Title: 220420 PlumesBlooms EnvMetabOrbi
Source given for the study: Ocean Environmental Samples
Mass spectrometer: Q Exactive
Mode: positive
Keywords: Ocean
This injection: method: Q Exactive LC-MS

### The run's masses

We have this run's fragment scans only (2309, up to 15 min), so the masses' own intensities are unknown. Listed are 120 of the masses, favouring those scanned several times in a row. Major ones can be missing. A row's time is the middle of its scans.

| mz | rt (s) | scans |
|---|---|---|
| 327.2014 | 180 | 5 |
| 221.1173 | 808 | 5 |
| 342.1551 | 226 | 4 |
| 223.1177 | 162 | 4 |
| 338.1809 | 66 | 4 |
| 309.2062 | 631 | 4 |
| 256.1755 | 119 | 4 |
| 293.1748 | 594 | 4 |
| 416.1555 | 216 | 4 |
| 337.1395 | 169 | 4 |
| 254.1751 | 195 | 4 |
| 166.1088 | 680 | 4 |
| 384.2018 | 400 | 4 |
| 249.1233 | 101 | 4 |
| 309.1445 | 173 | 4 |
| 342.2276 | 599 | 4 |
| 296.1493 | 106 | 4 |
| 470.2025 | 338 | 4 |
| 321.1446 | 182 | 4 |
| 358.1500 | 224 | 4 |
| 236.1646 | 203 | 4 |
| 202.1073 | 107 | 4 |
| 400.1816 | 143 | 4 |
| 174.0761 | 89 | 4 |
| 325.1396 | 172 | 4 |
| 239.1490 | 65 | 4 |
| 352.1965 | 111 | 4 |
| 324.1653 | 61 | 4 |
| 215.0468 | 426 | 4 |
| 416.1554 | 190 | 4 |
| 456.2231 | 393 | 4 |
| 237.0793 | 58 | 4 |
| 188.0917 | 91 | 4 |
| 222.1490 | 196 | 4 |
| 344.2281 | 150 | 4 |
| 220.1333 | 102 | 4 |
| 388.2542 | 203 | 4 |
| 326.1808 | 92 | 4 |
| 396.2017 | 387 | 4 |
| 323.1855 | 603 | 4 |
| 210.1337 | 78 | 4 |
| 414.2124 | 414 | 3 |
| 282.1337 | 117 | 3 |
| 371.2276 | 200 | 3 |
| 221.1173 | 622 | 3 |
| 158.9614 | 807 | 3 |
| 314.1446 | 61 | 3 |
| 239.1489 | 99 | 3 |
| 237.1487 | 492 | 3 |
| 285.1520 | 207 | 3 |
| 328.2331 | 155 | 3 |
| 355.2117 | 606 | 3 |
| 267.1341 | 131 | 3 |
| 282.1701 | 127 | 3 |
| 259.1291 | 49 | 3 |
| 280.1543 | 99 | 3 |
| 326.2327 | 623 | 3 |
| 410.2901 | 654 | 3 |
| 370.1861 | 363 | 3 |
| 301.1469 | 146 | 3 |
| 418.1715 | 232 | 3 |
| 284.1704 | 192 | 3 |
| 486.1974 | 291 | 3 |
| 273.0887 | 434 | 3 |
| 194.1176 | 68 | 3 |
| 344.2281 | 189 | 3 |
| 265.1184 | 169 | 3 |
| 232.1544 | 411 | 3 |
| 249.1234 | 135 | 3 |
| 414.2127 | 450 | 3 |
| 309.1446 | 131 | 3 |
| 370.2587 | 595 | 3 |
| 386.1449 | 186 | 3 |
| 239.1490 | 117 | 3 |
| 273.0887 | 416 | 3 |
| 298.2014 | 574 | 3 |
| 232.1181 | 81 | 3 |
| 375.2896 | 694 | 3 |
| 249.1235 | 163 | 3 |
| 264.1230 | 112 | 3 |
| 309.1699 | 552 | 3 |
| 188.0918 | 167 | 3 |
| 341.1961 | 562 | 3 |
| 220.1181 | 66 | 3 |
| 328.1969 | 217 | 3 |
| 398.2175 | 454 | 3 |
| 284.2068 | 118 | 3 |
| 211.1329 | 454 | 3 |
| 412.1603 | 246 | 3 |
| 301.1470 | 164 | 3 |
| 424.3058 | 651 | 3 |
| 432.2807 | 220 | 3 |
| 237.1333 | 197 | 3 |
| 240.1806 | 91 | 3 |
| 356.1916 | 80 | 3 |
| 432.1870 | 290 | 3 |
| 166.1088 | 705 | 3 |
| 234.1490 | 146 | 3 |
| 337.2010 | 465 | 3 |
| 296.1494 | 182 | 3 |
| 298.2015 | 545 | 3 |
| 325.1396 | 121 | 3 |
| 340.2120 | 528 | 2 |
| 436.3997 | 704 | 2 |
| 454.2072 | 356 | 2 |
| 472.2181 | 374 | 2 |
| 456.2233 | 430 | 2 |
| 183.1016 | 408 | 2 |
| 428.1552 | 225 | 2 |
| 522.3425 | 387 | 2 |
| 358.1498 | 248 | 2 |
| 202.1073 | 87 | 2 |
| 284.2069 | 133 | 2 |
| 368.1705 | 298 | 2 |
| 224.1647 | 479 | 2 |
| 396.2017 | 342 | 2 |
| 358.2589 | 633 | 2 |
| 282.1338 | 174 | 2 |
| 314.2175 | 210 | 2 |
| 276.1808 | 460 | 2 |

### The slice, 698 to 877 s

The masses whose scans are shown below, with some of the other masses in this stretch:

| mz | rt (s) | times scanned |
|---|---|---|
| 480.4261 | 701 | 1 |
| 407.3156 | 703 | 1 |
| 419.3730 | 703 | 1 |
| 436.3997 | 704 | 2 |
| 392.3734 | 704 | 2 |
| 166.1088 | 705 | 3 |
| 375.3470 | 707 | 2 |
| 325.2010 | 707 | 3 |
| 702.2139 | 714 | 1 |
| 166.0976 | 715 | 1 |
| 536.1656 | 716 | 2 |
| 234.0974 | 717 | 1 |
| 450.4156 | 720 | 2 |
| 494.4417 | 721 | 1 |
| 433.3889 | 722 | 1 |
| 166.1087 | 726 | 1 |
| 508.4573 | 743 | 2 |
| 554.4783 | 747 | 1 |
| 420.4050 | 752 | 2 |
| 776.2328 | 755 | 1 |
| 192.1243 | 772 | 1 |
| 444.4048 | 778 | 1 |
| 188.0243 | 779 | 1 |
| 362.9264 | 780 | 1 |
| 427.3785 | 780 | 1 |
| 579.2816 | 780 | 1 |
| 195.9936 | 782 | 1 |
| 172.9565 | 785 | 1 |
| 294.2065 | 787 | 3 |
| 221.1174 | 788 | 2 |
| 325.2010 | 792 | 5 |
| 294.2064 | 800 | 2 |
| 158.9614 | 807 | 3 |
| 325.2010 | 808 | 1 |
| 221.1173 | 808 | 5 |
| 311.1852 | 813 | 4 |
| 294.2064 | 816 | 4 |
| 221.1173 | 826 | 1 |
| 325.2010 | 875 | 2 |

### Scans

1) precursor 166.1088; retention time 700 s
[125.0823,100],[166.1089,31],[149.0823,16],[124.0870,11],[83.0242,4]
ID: Composition C7H12N5+; not identified further. Estimated probability 1.00.
Fragment ions: 166.1089: C7H12N5+ (precursor) | 149.0823: C7H9N4+ (NH3 lost) | 125.0823: C5H9N4+ (C2H3N lost) | 124.0870: C6H10N3+ (CH2N2 lost)

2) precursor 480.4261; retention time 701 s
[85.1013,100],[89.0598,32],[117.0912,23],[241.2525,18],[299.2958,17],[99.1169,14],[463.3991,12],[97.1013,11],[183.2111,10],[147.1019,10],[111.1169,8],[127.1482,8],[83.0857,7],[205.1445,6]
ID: Ion C26H58NO6+, likely [M+NH4]+ of C26H54O6; structure open. Estimated probability 0.99. Class: Organooxygen compounds.
Possible structures for C26H54O6 [M+NH4]+ (probability): CCCCCCCCCCCCCOCC(C)OCC(C)OCC(C)OCCOCCO, p=0.47 | not listed, p=0.53
Fragment ions: 463.3991: C26H55O6+ (NH3 lost) | 241.2525: C16H33O+ | 205.1445: C10H21O4+ | 183.2111: C13H27+ | 147.1019: C7H15O3+ | 127.1482: C9H19+ | 117.0912: C6H13O2+ | 111.1169: C8H15+ | 99.1169: C7H15+ | 97.1013: C7H13+ | 85.1013: C6H13+ | 83.0857: C6H11+

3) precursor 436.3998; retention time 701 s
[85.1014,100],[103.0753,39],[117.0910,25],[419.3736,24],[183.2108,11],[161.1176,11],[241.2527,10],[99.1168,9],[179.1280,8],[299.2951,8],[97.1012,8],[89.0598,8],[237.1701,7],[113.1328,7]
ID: Ion C24H54NO5+, likely [M+NH4]+ of C24H50O5; structure open. Estimated probability 0.98. Class: Organooxygen compounds.
Possible structures for C24H50O5 [M+NH4]+ (probability): CCCCCCCCCCCCCOCC(C)OCC(C)OCC(C)OCCO (in silico), p=0.07 | CCCCCCCCCCCCCOCC(C)OCC(C)OCCOCCOC (in silico), p=0.06 | not listed, p=0.87
Fragment ions: 419.3736: C24H51O5+ (NH3 lost) | 237.1701: C11H25O5+ | 183.2108: C13H27+ | 179.1280: C8H19O4+ | 161.1176: C8H17O3+ | 117.0910: C6H13O2+ | 113.1328: C8H17+ | 103.0753: C5H11O2+ | 99.1168: C7H15+ | 97.1012: C7H13+ | 85.1014: C6H13+

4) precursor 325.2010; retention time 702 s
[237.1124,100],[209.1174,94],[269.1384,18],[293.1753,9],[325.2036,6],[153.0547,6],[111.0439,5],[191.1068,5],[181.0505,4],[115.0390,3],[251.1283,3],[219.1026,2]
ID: Ion C18H29O5+, likely [M+H]+ of C18H28O5; structure open. Estimated probability 0.84.
Fragment ions: 325.2036: C18H29O5+ (precursor) | 293.1753: C17H25O4+ (CH4O lost) | 269.1384: C14H21O5+ (C4H8 lost) | 237.1124: C13H17O4+ (C5H12O lost) | 209.1174: C12H17O3+ | 191.1068: C12H15O2+ | 181.0505: C9H9O4+ | 153.0547: C8H9O3+ | 111.0439: C6H7O2+

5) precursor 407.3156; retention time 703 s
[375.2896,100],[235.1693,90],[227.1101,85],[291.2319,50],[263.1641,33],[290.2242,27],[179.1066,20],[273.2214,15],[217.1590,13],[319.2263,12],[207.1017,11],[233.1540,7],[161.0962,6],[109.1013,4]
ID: Tentative composition C25H43O4+. Estimated probability 0.66.
Fragment ions: 375.2896: C24H39O3+ (CH4O lost) | 319.2263: C20H31O3+ (C5H12O lost) | 291.2319: C19H31O2+ | 290.2242: C19H30O2+• | 273.2214: C19H29O+ | 263.1641: C16H23O3+ | 235.1693: C15H23O2+ | 233.1540: C15H21O2+ | 217.1590: C15H21O+ | 207.1017: C12H15O3+ | 179.1066: C11H15O2+ | 161.0962: C11H13O+ | 109.1013: C8H13+

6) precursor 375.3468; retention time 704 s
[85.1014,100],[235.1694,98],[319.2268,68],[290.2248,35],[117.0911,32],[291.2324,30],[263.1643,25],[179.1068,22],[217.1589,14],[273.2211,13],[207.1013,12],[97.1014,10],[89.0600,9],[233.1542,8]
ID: Tentative composition C22H47O4+. Much of the strong signal is not assigned to this ion.

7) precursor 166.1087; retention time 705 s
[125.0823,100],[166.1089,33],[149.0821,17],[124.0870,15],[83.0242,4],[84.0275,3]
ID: Composition C7H12N5+; not identified further. Estimated probability 1.00.
Fragment ions: 166.1089: C7H12N5+ (precursor) | 149.0821: C7H9N4+ (NH3 lost) | 125.0823: C5H9N4+ (C2H3N lost) | 124.0870: C6H10N3+ (CH2N2 lost)

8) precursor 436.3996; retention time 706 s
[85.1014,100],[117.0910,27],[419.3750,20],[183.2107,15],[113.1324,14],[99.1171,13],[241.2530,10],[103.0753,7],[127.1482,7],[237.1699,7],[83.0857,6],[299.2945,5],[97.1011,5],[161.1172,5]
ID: Ion C24H54NO5+, likely [M+NH4]+ of C24H50O5; structure open. Estimated probability 0.99. Class: Organooxygen compounds.
Possible structures for C24H50O5 [M+NH4]+ (probability): CCCCCCCCCCCCCOCC(C)OCC(C)OCC(C)OCCO (in silico), p=0.07 | CCCCCCCCCCCCCOCC(C)OCC(C)OCCOCCOC (in silico), p=0.06 | not listed, p=0.87
Fragment ions: 237.1699: C11H25O5+ | 183.2107: C13H27+ | 161.1172: C8H17O3+ | 127.1482: C9H19+ | 117.0910: C6H13O2+ | 113.1324: C8H17+ | 103.0753: C5H11O2+ | 99.1171: C7H15+ | 97.1011: C7H13+ | 85.1014: C6H13+ | 83.0857: C6H11+

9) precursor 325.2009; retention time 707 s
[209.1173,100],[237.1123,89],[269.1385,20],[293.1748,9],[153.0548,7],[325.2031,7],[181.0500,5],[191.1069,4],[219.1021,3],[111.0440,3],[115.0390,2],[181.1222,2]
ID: Tentative composition C18H29O5+. Estimated probability 0.84.
Fragment ions: 325.2031: C18H29O5+ (precursor) | 293.1748: C17H25O4+ (CH4O lost) | 269.1385: C14H21O5+ (C4H8 lost) | 237.1123: C13H17O4+ (C5H12O lost) | 209.1173: C12H17O3+ | 181.0500: C9H9O4+ | 153.0548: C8H9O3+

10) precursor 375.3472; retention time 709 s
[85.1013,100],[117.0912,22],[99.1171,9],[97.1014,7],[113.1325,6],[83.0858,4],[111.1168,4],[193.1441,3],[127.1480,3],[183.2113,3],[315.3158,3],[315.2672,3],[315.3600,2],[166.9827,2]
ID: Composition C22H47O4+; not identified further. Estimated probability 0.94.
Fragment ions: 117.0912: C6H13O2+ | 113.1325: C8H17+ | 99.1171: C7H15+ | 97.1014: C7H13+ | 85.1013: C6H13+ | 83.0858: C6H11+

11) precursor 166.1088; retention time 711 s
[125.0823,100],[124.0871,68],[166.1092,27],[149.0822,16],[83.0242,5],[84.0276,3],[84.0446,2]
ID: Composition C7H12N5+; not identified further. Estimated probability 1.00.
Fragment ions: 166.1092: C7H12N5+ (precursor) | 149.0822: C7H9N4+ (NH3 lost) | 125.0823: C5H9N4+ (C2H3N lost) | 124.0871: C6H10N3+ (CH2N2 lost)

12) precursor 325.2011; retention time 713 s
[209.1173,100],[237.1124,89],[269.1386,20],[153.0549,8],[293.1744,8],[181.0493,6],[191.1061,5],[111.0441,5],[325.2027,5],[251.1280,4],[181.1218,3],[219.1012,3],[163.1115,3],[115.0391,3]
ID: Tentative composition C18H29O5+. Estimated probability 0.84.
Fragment ions: 325.2027: C18H29O5+ (precursor) | 293.1744: C17H25O4+ (CH4O lost) | 269.1386: C14H21O5+ (C4H8 lost) | 237.1124: C13H17O4+ (C5H12O lost) | 209.1173: C12H17O3+ | 191.1061: C12H15O2+ | 181.0493: C9H9O4+ | 153.0549: C8H9O3+ | 111.0441: C6H7O2+

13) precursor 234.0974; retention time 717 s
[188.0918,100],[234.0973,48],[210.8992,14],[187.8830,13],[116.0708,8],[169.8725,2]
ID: Ion C9H16NO6+, likely [M+H]+ of C9H15NO6; structure open. Estimated probability 0.96. Class: Carboxylic acids and derivatives.
Possible structures for C9H15NO6 [M+H]+ (probability): 2-[bis(1-carboxyethyl)amino]propanoic acid, CC(C(=O)O)N(C(C)C(=O)O)C(C)C(=O)O, p=0.21 | 2-[[(1S)-1-carboxyethyl]amino]hexanedioic acid, CC(NC(CCCC(=O)O)C(=O)O)C(=O)O, p=0.08 | not listed, p=0.71
Fragment ions: 234.0973: C9H16NO6+ (precursor) | 188.0918: C8H14NO4+ (CH2O2 lost) | 116.0708: C5H10NO2+

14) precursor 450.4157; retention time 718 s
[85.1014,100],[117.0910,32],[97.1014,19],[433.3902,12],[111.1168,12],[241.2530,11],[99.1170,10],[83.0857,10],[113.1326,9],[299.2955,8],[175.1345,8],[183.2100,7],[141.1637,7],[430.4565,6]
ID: Ion C25H56NO5+, likely [M+NH4]+ of C25H52O5; structure open. Estimated probability 0.97. Class: Organooxygen compounds.
Possible structures for C25H52O5 [M+NH4]+ (probability): CCCCCCCCCCCCCOCC(C)OCC(C)OCC(C)OCC(C)O (in silico), p=0.17 | CC(C)CCCCCCCCCCOCC(C)OCC(C)OCC(C)OCC(C)O (in silico), p=0.03 | not listed, p=0.80
Fragment ions: 433.3902: C25H53O5+ (NH3 lost) | 241.2530: C16H33O+ | 183.2100: C13H27+ | 141.1637: C10H21+ | 117.0910: C6H13O2+ | 113.1326: C8H17+ | 111.1168: C8H15+ | 99.1170: C7H15+ | 97.1014: C7H13+ | 85.1014: C6H13+ | 83.0857: C6H11+

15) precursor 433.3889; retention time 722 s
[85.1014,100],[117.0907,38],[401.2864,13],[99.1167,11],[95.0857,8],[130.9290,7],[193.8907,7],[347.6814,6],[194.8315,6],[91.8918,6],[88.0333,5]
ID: Elutes with scan 14, and the two masses fit one molecule, C25H52O5, as [M+NH4]+ there and [M+H]+ here. That would make the ion C25H53O5+.
Fragment ions: 117.0907: C6H13O2+ | 99.1167: C7H15+ | 95.0857: C7H11+ | 85.1014: C6H13+

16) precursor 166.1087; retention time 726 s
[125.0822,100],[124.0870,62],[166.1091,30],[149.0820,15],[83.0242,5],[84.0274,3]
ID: Composition C7H12N5+; not identified further. Estimated probability 1.00.
Fragment ions: 166.1091: C7H12N5+ (precursor) | 149.0820: C7H9N4+ (NH3 lost) | 125.0822: C5H9N4+ (C2H3N lost) | 124.0870: C6H10N3+ (CH2N2 lost)

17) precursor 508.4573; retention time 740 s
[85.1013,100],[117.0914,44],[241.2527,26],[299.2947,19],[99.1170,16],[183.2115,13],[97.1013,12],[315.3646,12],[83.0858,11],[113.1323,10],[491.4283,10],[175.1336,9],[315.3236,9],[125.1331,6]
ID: Ion C28H62NO6+, likely [M+NH4]+ of C28H58O6; structure open. Estimated probability 0.98. Class: Organooxygen compounds.
Possible structures for C28H58O6 [M+NH4]+ (probability): CCCCCCCCCCCCCOCC(C)OCC(C)OCC(C)OCC(C)OCC(C)O (in silico), p=0.17 | not listed, p=0.83
Fragment ions: 241.2527: C16H33O+ | 183.2115: C13H27+ | 175.1336: C9H19O3+ | 125.1331: C9H17+ | 117.0914: C6H13O2+ | 113.1323: C8H17+ | 99.1170: C7H15+ | 97.1013: C7H13+ | 85.1013: C6H13+ | 83.0858: C6H11+

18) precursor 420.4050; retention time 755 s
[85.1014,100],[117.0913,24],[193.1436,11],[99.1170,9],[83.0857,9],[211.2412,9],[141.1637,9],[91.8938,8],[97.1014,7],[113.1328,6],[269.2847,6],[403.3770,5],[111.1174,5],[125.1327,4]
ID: Ion C24H54NO4+, likely [M+NH4]+ of C24H50O4; structure open. Estimated probability 0.97.
Possible structures for C24H50O4 [M+NH4]+ (probability): CCCCCCCCCCCCCCCOCC(C)OCC(C)OCC(C)O (in silico), p=0.15 | 2-[2-(2-pentadecoxypropoxy)propoxy]propan-1-ol, CCCCCCCCCCCCCCCOC(C)COC(C)COC(C)CO, p=0.05 | not listed, p=0.80
Fragment ions: 211.2412: C15H31+ | 193.1436: C9H21O4+ | 141.1637: C10H21+ | 117.0913: C6H13O2+ | 113.1328: C8H17+ | 111.1174: C8H15+ | 99.1170: C7H15+ | 97.1014: C7H13+ | 85.1014: C6H13+ | 83.0857: C6H11+

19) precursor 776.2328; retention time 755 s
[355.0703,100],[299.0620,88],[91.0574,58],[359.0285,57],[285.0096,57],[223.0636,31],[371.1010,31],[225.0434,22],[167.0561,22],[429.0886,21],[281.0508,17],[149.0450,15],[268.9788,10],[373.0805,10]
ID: By mass alone: 167.0561 C6H7N4O2+, 149.0450 C5H9O5+. No formula scored well. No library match.

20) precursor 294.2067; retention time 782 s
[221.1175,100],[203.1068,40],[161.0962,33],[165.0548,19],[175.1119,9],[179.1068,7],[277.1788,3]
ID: Composition C17H28NO3+; not identified further. Estimated probability 1.00.
Fragment ions: 221.1175: C13H17O3+ (C4H11N lost) | 179.1068: C11H15O2+ | 175.1119: C12H15O+ | 165.0548: C9H9O3+ | 161.0962: C11H13O+

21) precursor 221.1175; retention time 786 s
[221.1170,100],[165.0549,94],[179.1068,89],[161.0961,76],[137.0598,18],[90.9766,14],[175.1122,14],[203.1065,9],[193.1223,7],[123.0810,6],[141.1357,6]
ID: Composition C13H17O3+; not identified further. Estimated probability 1.00.
Fragment ions: 221.1170: C13H17O3+ (precursor) | 203.1065: C13H15O2+ (H2O lost) | 193.1223: C12H17O2+ (CO lost) | 179.1068: C11H15O2+ (C2H2O lost) | 175.1122: C12H15O+ (CH2O2 lost) | 165.0549: C9H9O3+ (C4H8 lost) | 161.0961: C11H13O+ (C2H4O2 lost) | 137.0598: C8H9O2+ (C5H8O lost) | 123.0810: C8H11O+ (C5H6O2 lost)

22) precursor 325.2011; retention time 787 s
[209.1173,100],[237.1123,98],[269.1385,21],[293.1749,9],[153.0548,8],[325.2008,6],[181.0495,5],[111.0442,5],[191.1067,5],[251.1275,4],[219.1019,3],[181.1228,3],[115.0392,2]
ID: Tentative composition C18H29O5+. Estimated probability 0.84.
Fragment ions: 325.2008: C18H29O5+ (precursor) | 293.1749: C17H25O4+ (CH4O lost) | 269.1385: C14H21O5+ (C4H8 lost) | 237.1123: C13H17O4+ (C5H12O lost) | 209.1173: C12H17O3+ | 191.1067: C12H15O2+ | 181.0495: C9H9O4+ | 153.0548: C8H9O3+ | 111.0442: C6H7O2+

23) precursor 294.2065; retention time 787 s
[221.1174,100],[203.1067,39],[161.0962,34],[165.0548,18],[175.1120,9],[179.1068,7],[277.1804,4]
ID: Composition C17H28NO3+; not identified further. Estimated probability 1.00. Class: Benzene and substituted derivatives.
Fragment ions: 221.1174: C13H17O3+ (C4H11N lost) | 179.1068: C11H15O2+ | 175.1120: C12H15O+ | 165.0548: C9H9O3+ | 161.0962: C11H13O+

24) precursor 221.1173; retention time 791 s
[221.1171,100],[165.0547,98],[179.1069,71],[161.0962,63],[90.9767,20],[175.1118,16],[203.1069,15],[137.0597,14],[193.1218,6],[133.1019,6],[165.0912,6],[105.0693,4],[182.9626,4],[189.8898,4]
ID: Composition C13H17O3+; not identified further. Estimated probability 1.00.
Fragment ions: 221.1171: C13H17O3+ (precursor) | 203.1069: C13H15O2+ (H2O lost) | 193.1218: C12H17O2+ (CO lost) | 179.1069: C11H15O2+ (C2H2O lost) | 175.1118: C12H15O+ (CH2O2 lost) | 165.0912: C10H13O2+ (C3H4O lost) | 165.0547: C9H9O3+ (C4H8 lost) | 161.0962: C11H13O+ (C2H4O2 lost) | 137.0597: C8H9O2+ (C5H8O lost) | 133.1019: C10H13+ (C3H4O3 lost) | 105.0693: C8H9+

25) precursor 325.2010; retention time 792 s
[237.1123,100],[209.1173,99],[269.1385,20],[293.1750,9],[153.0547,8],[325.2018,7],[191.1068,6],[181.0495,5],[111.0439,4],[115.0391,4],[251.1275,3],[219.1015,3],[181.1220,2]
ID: Tentative composition C18H29O5+. Estimated probability 0.84.
Fragment ions: 325.2018: C18H29O5+ (precursor) | 293.1750: C17H25O4+ (CH4O lost) | 269.1385: C14H21O5+ (C4H8 lost) | 237.1123: C13H17O4+ (C5H12O lost) | 209.1173: C12H17O3+ | 191.1068: C12H15O2+ | 181.0495: C9H9O4+ | 153.0547: C8H9O3+

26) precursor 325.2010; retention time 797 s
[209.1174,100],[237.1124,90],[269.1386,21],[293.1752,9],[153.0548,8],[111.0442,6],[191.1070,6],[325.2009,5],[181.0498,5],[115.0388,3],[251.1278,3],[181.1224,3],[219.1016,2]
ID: Tentative composition C18H29O5+. Estimated probability 0.84.
Fragment ions: 325.2009: C18H29O5+ (precursor) | 293.1752: C17H25O4+ (CH4O lost) | 269.1386: C14H21O5+ (C4H8 lost) | 237.1124: C13H17O4+ (C5H12O lost) | 209.1174: C12H17O3+ | 191.1070: C12H15O2+ | 181.0498: C9H9O4+ | 153.0548: C8H9O3+ | 111.0442: C6H7O2+

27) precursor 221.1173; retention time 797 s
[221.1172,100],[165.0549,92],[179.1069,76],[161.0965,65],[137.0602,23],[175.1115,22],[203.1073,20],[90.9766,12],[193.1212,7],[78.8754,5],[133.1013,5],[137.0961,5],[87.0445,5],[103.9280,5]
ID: Composition C13H17O3+; not identified further. Estimated probability 1.00.
Fragment ions: 221.1172: C13H17O3+ (precursor) | 203.1073: C13H15O2+ (H2O lost) | 179.1069: C11H15O2+ (C2H2O lost) | 175.1115: C12H15O+ (CH2O2 lost) | 165.0549: C9H9O3+ (C4H8 lost) | 161.0965: C11H13O+ (C2H4O2 lost) | 137.0961: C9H13O+ (C4H4O2 lost) | 137.0602: C8H9O2+ (C5H8O lost) | 133.1013: C10H13+ (C3H4O3 lost) | 87.0445: C4H7O2+

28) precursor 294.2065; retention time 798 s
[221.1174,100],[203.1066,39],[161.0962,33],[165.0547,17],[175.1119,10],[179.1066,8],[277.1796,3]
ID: Composition C17H28NO3+; not identified further. Estimated probability 1.00. Class: Benzene and substituted derivatives.
Fragment ions: 221.1174: C13H17O3+ (C4H11N lost) | 179.1066: C11H15O2+ | 175.1119: C12H15O+ | 165.0547: C9H9O3+ | 161.0962: C11H13O+

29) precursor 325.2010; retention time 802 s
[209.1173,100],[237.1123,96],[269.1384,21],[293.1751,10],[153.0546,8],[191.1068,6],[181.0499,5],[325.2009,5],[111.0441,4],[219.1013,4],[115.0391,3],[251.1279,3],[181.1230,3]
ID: Tentative composition C18H29O5+. Estimated probability 0.84.
Fragment ions: 325.2009: C18H29O5+ (precursor) | 293.1751: C17H25O4+ (CH4O lost) | 269.1384: C14H21O5+ (C4H8 lost) | 237.1123: C13H17O4+ (C5H12O lost) | 209.1173: C12H17O3+ | 191.1068: C12H15O2+ | 181.0499: C9H9O4+ | 153.0546: C8H9O3+ | 111.0441: C6H7O2+

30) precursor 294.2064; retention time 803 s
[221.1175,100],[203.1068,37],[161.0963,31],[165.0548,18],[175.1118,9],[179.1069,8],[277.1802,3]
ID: Composition C17H28NO3+; not identified further. Estimated probability 1.00.
Fragment ions: 221.1175: C13H17O3+ (C4H11N lost) | 179.1069: C11H15O2+ | 175.1118: C12H15O+ | 165.0548: C9H9O3+ | 161.0963: C11H13O+

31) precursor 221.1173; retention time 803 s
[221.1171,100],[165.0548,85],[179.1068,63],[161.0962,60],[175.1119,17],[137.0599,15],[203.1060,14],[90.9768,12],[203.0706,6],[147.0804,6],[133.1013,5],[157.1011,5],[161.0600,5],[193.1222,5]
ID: Composition C13H17O3+; not identified further. Estimated probability 1.00.
Fragment ions: 221.1171: C13H17O3+ (precursor) | 203.1060: C13H15O2+ (H2O lost) | 193.1222: C12H17O2+ (CO lost) | 179.1068: C11H15O2+ (C2H2O lost) | 175.1119: C12H15O+ (CH2O2 lost) | 165.0548: C9H9O3+ (C4H8 lost) | 161.0962: C11H13O+ (C2H4O2 lost) | 161.0600: C10H9O2+ (C3H8O lost) | 157.1011: C12H13+ (CH2O2 + H2O lost) | 147.0804: C10H11O+ (C3H6O2 lost) | 137.0599: C8H9O2+ (C5H8O lost) | 133.1013: C10H13+ (C3H4O3 lost)

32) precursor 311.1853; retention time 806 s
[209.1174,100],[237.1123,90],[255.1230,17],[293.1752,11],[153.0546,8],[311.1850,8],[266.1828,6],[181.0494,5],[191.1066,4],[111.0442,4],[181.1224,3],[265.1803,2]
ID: Ion C17H27O5+, likely [M+H]+ of C17H26O5; structure open. Estimated probability 0.83.
Fragment ions: 311.1850: C17H27O5+ (precursor) | 293.1752: C17H25O4+ (H2O lost) | 255.1230: C13H19O5+ (C4H8 lost) | 237.1123: C13H17O4+ (C4H10O lost) | 209.1174: C12H17O3+ | 191.1066: C12H15O2+ | 181.0494: C9H9O4+ | 153.0546: C8H9O3+

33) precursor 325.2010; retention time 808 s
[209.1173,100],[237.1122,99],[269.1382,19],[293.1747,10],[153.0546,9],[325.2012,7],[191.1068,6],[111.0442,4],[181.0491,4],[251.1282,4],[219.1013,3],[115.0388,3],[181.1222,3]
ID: Tentative composition C18H29O5+. Estimated probability 0.84.
Fragment ions: 325.2012: C18H29O5+ (precursor) | 293.1747: C17H25O4+ (CH4O lost) | 269.1382: C14H21O5+ (C4H8 lost) | 237.1122: C13H17O4+ (C5H12O lost) | 209.1173: C12H17O3+ | 191.1068: C12H15O2+ | 153.0546: C8H9O3+ | 111.0442: C6H7O2+

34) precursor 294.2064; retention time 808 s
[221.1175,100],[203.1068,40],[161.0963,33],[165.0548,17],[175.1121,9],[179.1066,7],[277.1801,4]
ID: Composition C17H28NO3+; not identified further. Estimated probability 1.00. Class: Benzene and substituted derivatives.
Fragment ions: 277.1801: C17H25O3+ (NH3 lost) | 221.1175: C13H17O3+ (C4H11N lost) | 179.1066: C11H15O2+ | 175.1121: C12H15O+ | 165.0548: C9H9O3+ | 161.0963: C11H13O+

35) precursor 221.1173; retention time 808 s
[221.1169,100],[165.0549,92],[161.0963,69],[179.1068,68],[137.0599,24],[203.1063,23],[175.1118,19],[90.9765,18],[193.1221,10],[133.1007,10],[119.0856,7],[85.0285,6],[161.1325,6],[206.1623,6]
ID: Composition C13H17O3+; not identified further. Estimated probability 1.00.
Fragment ions: 221.1169: C13H17O3+ (precursor) | 203.1063: C13H15O2+ (H2O lost) | 193.1221: C12H17O2+ (CO lost) | 179.1068: C11H15O2+ (C2H2O lost) | 175.1118: C12H15O+ (CH2O2 lost) | 165.0549: C9H9O3+ (C4H8 lost) | 161.0963: C11H13O+ (C2H4O2 lost) | 137.0599: C8H9O2+ (C5H8O lost) | 133.1007: C10H13+ (C3H4O3 lost) | 119.0856: C9H11+ | 85.0285: C4H5O2+

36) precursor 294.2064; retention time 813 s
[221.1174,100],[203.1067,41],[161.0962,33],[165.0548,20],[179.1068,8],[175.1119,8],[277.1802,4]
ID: Composition C17H28NO3+; not identified further. Estimated probability 1.00.
Fragment ions: 221.1174: C13H17O3+ (C4H11N lost) | 179.1068: C11H15O2+ | 175.1119: C12H15O+ | 165.0548: C9H9O3+ | 161.0962: C11H13O+

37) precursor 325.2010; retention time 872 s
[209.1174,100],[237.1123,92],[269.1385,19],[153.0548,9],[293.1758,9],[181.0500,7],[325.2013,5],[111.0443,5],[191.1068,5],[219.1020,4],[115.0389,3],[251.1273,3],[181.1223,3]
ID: Ion C18H29O5+, likely [M+H]+ of C18H28O5; structure open. Estimated probability 0.84.
Fragment ions: 325.2013: C18H29O5+ (precursor) | 293.1758: C17H25O4+ (CH4O lost) | 269.1385: C14H21O5+ (C4H8 lost) | 237.1123: C13H17O4+ (C5H12O lost) | 209.1174: C12H17O3+ | 191.1068: C12H15O2+ | 181.0500: C9H9O4+ | 153.0548: C8H9O3+ | 111.0443: C6H7O2+

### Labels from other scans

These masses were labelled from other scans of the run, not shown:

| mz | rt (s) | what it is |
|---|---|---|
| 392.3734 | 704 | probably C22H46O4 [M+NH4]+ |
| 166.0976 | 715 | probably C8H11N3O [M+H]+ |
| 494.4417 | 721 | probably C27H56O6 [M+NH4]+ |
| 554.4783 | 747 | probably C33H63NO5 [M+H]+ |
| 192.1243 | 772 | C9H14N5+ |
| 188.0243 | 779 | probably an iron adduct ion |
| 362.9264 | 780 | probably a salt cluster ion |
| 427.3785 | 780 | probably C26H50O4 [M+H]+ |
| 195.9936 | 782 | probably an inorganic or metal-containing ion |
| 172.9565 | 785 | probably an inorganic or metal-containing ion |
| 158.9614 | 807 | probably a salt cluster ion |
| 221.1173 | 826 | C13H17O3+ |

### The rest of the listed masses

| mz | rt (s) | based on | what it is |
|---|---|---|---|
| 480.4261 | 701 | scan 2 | probably C26H54O6 [M+NH4]+ |
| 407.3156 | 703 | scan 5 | tentatively C25H43O4+ |
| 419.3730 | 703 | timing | probably [M+H]+ of the molecule that gives 436.3997 (C24H50O5) |
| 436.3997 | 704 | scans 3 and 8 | probably C24H50O5 [M+NH4]+ |
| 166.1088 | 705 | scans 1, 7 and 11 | C7H12N5+ |
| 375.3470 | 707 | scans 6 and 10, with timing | probably [M+H]+ of the molecule that gives 392.3734 (C22H46O4) |
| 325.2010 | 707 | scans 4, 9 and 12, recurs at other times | probably C18H28O5 [M+H]+ (perhaps background, or a peak's tail) |
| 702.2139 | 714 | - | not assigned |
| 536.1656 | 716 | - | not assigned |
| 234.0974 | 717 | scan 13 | probably C9H15NO6 [M+H]+ |
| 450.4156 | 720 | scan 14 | probably C25H52O5 [M+NH4]+ |
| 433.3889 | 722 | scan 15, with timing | probably [M+H]+ of the molecule that gives 450.4156 (C25H52O5) |
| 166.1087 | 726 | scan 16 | C7H12N5+ |
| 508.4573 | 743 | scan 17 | probably C28H58O6 [M+NH4]+ |
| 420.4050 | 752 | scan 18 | probably C24H50O4 [M+NH4]+ |
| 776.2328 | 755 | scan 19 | not assigned |
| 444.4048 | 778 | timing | probably [M+NH4]+ of the molecule that gives 427.3785 (C26H50O4) |
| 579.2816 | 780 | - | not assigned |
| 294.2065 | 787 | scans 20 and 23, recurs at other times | C17H28NO3+ (perhaps background, or a peak's tail) |
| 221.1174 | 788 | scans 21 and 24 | C13H17O3+ |
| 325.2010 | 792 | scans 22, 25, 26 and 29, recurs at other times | tentatively C18H29O5+ (perhaps background, or a peak's tail) |
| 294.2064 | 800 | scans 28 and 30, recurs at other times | C17H28NO3+ (perhaps background, or a peak's tail) |
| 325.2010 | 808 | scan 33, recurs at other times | tentatively C18H29O5+ (perhaps background, or a peak's tail) |
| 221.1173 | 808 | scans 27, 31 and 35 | C13H17O3+ |
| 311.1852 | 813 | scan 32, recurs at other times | probably C17H26O5 [M+H]+ (perhaps background, or a peak's tail) |
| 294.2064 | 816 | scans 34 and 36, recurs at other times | C17H28NO3+ (perhaps background, or a peak's tail) |
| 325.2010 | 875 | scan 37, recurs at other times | probably C18H28O5 [M+H]+ (perhaps background, or a peak's tail) |

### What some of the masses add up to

- At 704 s, 2 masses probably come from one molecule, C24H50O5: 436.3997 [M+NH4]+ and 419.3730 [M+H]+.
- At 704 s, 2 masses probably come from one molecule, C22H46O4: 392.3734 [M+NH4]+ and 375.3470 [M+H]+.
- At 720 s, 2 masses probably come from one molecule, C25H52O5: 450.4156 [M+NH4]+ and 433.3889 [M+H]+.
- At 780 s, 2 masses probably come from one molecule, C26H50O4: 427.3785 [M+H]+ and 444.4048 [M+NH4]+.